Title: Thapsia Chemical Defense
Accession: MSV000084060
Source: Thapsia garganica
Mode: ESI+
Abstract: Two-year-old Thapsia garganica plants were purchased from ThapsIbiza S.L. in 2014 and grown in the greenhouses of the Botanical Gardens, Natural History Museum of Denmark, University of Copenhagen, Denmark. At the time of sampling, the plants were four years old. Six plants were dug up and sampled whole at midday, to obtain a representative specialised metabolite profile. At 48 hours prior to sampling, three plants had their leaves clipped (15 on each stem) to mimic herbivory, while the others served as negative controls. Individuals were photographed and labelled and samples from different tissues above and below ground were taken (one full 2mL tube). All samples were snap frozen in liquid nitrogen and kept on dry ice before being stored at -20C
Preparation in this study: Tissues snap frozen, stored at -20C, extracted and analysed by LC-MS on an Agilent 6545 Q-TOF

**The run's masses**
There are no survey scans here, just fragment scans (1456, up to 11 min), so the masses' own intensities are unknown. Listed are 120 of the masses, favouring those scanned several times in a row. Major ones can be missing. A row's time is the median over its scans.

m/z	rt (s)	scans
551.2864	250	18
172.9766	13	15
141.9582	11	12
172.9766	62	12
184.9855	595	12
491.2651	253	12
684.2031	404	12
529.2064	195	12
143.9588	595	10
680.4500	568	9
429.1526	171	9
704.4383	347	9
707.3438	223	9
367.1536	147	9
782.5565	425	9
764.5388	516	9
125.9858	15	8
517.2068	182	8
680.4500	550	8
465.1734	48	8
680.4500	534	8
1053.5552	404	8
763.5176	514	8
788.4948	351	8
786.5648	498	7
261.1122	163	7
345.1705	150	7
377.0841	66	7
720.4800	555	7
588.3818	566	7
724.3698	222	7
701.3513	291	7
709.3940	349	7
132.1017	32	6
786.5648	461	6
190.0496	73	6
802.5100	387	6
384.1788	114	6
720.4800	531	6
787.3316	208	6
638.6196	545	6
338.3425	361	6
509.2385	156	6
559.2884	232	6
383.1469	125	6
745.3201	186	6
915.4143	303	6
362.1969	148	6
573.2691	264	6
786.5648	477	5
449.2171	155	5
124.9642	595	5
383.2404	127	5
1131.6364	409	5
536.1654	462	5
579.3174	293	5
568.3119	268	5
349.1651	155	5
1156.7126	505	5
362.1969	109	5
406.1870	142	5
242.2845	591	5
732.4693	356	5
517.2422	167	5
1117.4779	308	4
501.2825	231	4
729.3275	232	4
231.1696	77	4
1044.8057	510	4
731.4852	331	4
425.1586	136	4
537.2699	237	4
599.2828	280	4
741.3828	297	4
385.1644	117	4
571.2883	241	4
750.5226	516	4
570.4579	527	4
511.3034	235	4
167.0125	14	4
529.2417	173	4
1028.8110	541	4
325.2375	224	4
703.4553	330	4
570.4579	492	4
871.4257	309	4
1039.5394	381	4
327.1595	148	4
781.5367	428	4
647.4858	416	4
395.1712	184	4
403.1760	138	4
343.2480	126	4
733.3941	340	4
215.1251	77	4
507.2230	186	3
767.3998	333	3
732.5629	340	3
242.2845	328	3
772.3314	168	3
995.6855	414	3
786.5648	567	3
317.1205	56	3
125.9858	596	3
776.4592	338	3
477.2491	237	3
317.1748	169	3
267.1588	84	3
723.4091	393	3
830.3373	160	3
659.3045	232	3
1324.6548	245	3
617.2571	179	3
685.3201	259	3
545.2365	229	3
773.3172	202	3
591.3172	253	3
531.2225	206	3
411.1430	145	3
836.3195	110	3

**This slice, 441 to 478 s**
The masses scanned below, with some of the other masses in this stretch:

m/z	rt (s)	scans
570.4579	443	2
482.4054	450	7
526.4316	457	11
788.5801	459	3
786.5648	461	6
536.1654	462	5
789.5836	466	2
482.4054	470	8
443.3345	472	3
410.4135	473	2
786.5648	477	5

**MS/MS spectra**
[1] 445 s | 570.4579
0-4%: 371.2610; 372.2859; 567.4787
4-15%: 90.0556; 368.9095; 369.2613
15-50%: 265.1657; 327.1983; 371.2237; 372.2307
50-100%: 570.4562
Composition C29H64NO9+; not identified further. This scan alone may not settle the call. Confidence 0.92.
Peak assignments:
- 570.4562 C29H64NO9+ precursor
- 371.2237 C16H35O9+
- 327.1983 C14H31O8+
- 265.1657 C15H23NO3+•

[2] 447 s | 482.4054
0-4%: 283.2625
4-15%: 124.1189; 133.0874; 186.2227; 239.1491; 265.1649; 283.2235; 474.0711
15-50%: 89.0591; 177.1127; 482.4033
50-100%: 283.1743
C25H56NO7+; most likely C25H52O7 as [M+NH4]+. No structure assigned. Confidence 0.89. Class: Organooxygen compounds.
Peak assignments:
- 482.4033 C25H56NO7+ precursor
- 283.1743 C12H27O7+
- 265.1649 C12H25O6+
- 239.1491 C10H23O6+
Candidates for C25H52O7 [M+NH4]+, with the chance of each:
- CCCCCCCCCCCCCOCCOCCOCCOCCOCCOCCO: 0.22
- CCCCCCCCCCCC(C)OCCOCCOCCOCCOCCOCCO (in silico): 0.10
- none of these: 0.68

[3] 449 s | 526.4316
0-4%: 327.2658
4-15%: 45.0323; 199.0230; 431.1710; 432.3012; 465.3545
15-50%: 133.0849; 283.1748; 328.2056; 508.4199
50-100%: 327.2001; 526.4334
Tentative composition C27H60NO8+. Confidence 0.86.
Peak assignments:
- 526.4334 C27H60NO8+ precursor
- 508.4199 C27H58NO7+ (H2O lost)
- 327.2001 C14H31O8+
- 283.1748 C12H27O7+
- 45.0323 C2H5O+

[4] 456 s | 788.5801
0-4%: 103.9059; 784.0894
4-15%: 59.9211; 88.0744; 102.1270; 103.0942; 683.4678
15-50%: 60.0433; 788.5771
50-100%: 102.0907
Small ions: 102.1270 C6H16N+, 88.0744 C4H10NO+, 60.0433 C2H6NO+.

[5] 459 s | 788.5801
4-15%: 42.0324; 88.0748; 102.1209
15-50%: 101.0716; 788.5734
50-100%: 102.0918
Small ions: 102.0918 C5H12NO+, 101.0716 C4H9N2O+, 88.0748 C4H10NO+.

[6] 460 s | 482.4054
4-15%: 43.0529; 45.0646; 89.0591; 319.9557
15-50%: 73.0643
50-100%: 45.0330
C25H56NO7+; most likely C25H52O7 as [M+NH4]+. No structure assigned. This scan alone may not settle the call. Confidence 0.79.
Peak assignments:
- 73.0643 C4H9O+
- 45.0330 C2H5O+
- 43.0529 C3H7+
Candidates for C25H52O7 [M+NH4]+, with the chance of each:
- CCCCCCCCCCCCCOCCOCCOCCOCCOCCOCCO: 0.09
- CCCCCCCCCCCC(C)OCCOCCOCCOCCOCCOCCO (in silico): 0.05
- none of these: 0.86

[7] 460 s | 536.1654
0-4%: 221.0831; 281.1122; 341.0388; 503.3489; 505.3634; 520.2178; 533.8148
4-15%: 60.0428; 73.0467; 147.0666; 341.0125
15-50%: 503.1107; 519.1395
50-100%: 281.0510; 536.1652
Reads as siloxane background ion. Confidence 0.95.

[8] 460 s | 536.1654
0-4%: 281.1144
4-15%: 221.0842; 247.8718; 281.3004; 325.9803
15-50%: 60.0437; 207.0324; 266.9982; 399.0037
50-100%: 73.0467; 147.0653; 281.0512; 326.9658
Reads as siloxane background ion. Confidence 0.95.

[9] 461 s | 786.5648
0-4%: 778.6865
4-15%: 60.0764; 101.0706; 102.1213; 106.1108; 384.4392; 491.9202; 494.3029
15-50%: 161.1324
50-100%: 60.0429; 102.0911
Small ions: 161.1324 C12H17+, 101.0706 C4H9N2O+.

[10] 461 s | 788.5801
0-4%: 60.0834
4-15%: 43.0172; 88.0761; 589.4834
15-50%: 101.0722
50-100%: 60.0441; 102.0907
Small ions: 88.0761 C4H10NO+, 60.0441 C2H6NO+, 43.0172 C2H3O+.

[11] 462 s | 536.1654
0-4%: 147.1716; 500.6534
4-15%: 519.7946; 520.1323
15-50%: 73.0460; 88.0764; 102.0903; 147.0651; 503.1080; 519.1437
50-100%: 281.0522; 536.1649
Reads as siloxane background ion. This scan alone may not settle the call. Confidence 0.93.

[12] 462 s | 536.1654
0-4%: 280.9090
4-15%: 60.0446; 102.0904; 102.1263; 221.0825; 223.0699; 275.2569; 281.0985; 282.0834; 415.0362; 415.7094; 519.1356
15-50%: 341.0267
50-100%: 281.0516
Reads as siloxane background ion. This scan alone may not settle the call. Confidence 0.93.

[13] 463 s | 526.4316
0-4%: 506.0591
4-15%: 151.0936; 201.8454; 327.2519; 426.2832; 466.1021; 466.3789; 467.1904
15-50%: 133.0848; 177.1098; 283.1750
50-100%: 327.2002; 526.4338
C27H60NO8+; most likely C27H56O8 as [M+NH4]+. No structure assigned. This scan alone may not settle the call. Confidence 0.88.
Peak assignments:
- 526.4338 C27H60NO8+ precursor
- 327.2002 C14H31O8+
- 283.1750 C12H27O7+
Candidates for C27H56O8 [M+NH4]+, with the chance of each:
- CCCCCCCCCCCCCOCCOCCOCCOCCOCCOCCOCCO: 0.10
- CCCCCCCCCCCC(C)OCCOCCOCCOCCOCCOCCOCCO (in silico): 0.09
- CC(C)CCCCCCCCCCOCCOCCOCCOCCOCCOCCOCCO: 0.04
- CCCCC(CCCC)(CCCC)OCCOCCOCCOCCOCCOCCOCCO: 0.04
- none of these: 0.73

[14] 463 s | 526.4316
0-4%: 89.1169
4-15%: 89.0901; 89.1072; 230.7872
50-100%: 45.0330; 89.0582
C27H60NO8+; most likely C27H56O8 as [M+NH4]+. No structure assigned. Confidence 0.77. Class: Organooxygen compounds.
Peak assignments:
- 45.0330 C2H5O+
Candidates for C27H56O8 [M+NH4]+, with the chance of each:
- CCCCCCCCCCCCCOCCOCCOCCOCCOCCOCCOCCO: 0.15
- CC(C)CCCCCCCCCCOCCOCCOCCOCCOCCOCCOCCO: 0.04
- none of these: 0.81

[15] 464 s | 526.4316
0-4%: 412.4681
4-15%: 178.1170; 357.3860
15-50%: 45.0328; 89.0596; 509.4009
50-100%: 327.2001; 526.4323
C27H60NO8+; most likely C27H56O8 as [M+NH4]+. No structure assigned. Confidence 0.86.
Peak assignments:
- 526.4323 C27H60NO8+ precursor
- 509.4009 C27H57O8+ (NH3 lost)
- 327.2001 C14H31O8+
- 45.0328 C2H5O+
Candidates for C27H56O8 [M+NH4]+, with the chance of each:
- CCCCCCCCCCCCCOCCOCCOCCOCCOCCOCCOCCO: 0.09
- CCCCCCCCCCCC(C)OCCOCCOCCOCCOCCOCCOCCO (in silico): 0.03
- none of these: 0.88

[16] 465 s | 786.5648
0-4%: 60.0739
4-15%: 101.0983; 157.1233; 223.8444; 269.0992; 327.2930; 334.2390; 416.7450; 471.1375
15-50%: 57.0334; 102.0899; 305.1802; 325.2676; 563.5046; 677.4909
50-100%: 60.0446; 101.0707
Tentative composition C43H81NO9P+. Confidence 0.51.
Peak assignments:
- 677.4909 C40H70O6P+
- 563.5046 C36H67O4+
- 334.2390 C20H32NO3+
- 269.0992 C13H17O6+
- 57.0334 C3H5O+

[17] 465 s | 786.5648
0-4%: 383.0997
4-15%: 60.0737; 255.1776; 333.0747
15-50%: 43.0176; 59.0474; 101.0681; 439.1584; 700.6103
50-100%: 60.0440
A weak lead: PS 37:1, C43H82NO10P, [M+H-H2O]+. This scan alone may not settle the call. Confidence 0.63.
Peak assignments:
- 60.0440 C2H6NO+
- 43.0176 C2H3O+

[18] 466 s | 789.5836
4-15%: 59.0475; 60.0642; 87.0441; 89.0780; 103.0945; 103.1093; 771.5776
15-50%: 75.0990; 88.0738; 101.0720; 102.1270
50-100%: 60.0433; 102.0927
Small ions: 102.1270 C6H16N+, 60.0433 C2H6NO+.

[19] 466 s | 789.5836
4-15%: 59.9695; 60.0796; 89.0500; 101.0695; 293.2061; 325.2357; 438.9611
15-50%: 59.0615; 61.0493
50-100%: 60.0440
Small ions: 101.0695 C4H9N2O+, 60.0440 C2H6NO+.

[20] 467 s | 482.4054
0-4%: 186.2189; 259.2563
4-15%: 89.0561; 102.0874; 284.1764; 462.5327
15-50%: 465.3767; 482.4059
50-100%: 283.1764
Composition C25H56NO7+; not identified further. This scan alone may not settle the call.

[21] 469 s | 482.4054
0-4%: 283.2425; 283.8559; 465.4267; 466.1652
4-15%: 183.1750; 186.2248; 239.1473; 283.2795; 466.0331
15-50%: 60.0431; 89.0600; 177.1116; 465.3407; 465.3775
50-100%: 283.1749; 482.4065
C25H56NO7+; most likely C25H52O7 as [M+NH4]+. No structure assigned. Confidence 0.89. Class: Organooxygen compounds.
Peak assignments:
- 482.4065 C25H56NO7+ precursor
- 465.3775 C25H53O7+ (NH3 lost)
- 283.1749 C12H27O7+
- 239.1473 C10H23O6+
- 183.1750 C12H23O+
Candidates for C25H52O7 [M+NH4]+, with the chance of each:
- CCCCCCCCCCCCCOCCOCCOCCOCCOCCOCCO: 0.22
- CCCCCCCCCCCC(C)OCCOCCOCCOCCOCCOCCO (in silico): 0.10
- none of these: 0.68

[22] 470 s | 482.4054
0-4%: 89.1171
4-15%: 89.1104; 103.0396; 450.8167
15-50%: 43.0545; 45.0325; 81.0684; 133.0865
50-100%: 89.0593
C25H56NO7+; most likely C25H52O7 as [M+NH4]+. No structure assigned. Confidence 0.88. Class: Organooxygen compounds. This scan alone may not settle the call.
Peak assignments:
- 103.0396 C4H7O3+
- 45.0325 C2H5O+
- 43.0545 C3H7+
Candidates for C25H52O7 [M+NH4]+, with the chance of each:
- CCCCCCCCCCCCCOCCOCCOCCOCCOCCOCCO: 0.20
- CCCCCCCCCCCC(C)OCCOCCOCCOCCOCCOCCO (in silico): 0.09
- none of these: 0.71

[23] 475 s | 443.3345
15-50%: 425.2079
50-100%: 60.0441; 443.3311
Tentative composition C23H48NaO6+. This scan alone may not settle the call.

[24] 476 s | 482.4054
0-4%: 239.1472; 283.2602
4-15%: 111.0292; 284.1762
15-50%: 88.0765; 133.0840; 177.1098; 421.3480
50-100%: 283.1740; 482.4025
Composition C25H56NO7+; not identified further. Confidence 0.94. Class: Organooxygen compounds. This scan alone may not settle the call.
Peak assignments:
- 482.4025 C25H56NO7+ precursor
- 421.3480 C23H49O6+ (C2H7NO lost)
- 283.1740 C12H27O7+
- 111.0292 C2H7O5+

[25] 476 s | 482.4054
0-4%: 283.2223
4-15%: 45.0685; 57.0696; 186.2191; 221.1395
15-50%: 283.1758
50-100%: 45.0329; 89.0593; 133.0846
C25H56NO7+; most likely C25H52O7 as [M+NH4]+. No structure assigned. Confidence 0.83. Class: Organooxygen compounds.
Peak assignments:
- 283.1758 C12H27O7+
- 57.0696 C4H9+
- 45.0685 C3H9+
- 45.0329 C2H5O+
Candidates for C25H52O7 [M+NH4]+, with the chance of each:
- CCCCCCCCCCCCCOCCOCCOCCOCCOCCOCCO: 0.12
- CCCCCCCCCCCC(C)OCCOCCOCCOCCOCCOCCO (in silico): 0.07
- none of these: 0.81

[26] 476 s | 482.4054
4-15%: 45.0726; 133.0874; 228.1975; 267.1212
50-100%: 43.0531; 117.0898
C25H56NO7+; most likely C25H52O7 as [M+NH4]+. No structure assigned. This scan alone may not settle the call. Confidence 0.80.
Peak assignments:
- 117.0898 C6H13O2+
- 43.0531 C3H7+
Candidates for C25H52O7 [M+NH4]+, with the chance of each:
- CCCCCCCCCCCCCOCCOCCOCCOCCOCCOCCO: 0.09
- CCCCCCCCCCCC(C)OCCOCCOCCOCCOCCOCCO (in silico): 0.05
- none of these: 0.86

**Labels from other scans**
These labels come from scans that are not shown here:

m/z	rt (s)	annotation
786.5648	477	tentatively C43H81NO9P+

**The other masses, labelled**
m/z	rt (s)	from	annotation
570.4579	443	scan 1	probably C29H64NO9+
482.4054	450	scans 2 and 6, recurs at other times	probably C25H52O7 [M+NH4]+ (perhaps background, or a peak's tail)
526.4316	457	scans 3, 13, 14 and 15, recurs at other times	probably C27H56O8 [M+NH4]+ (perhaps background, or a peak's tail)
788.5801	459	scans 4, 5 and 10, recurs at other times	no label (perhaps background, or a peak's tail)
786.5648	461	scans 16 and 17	tentatively PS 37:1, C43H82NO10P [M+H-H2O]+
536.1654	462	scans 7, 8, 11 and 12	probably a siloxane background ion
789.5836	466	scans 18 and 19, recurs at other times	no label (perhaps background, or a peak's tail)
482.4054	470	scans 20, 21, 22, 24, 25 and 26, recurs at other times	probably C25H52O7 [M+NH4]+ (perhaps background, or a peak's tail)
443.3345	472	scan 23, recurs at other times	tentatively C23H48NaO6+ (perhaps background, or a peak's tail)
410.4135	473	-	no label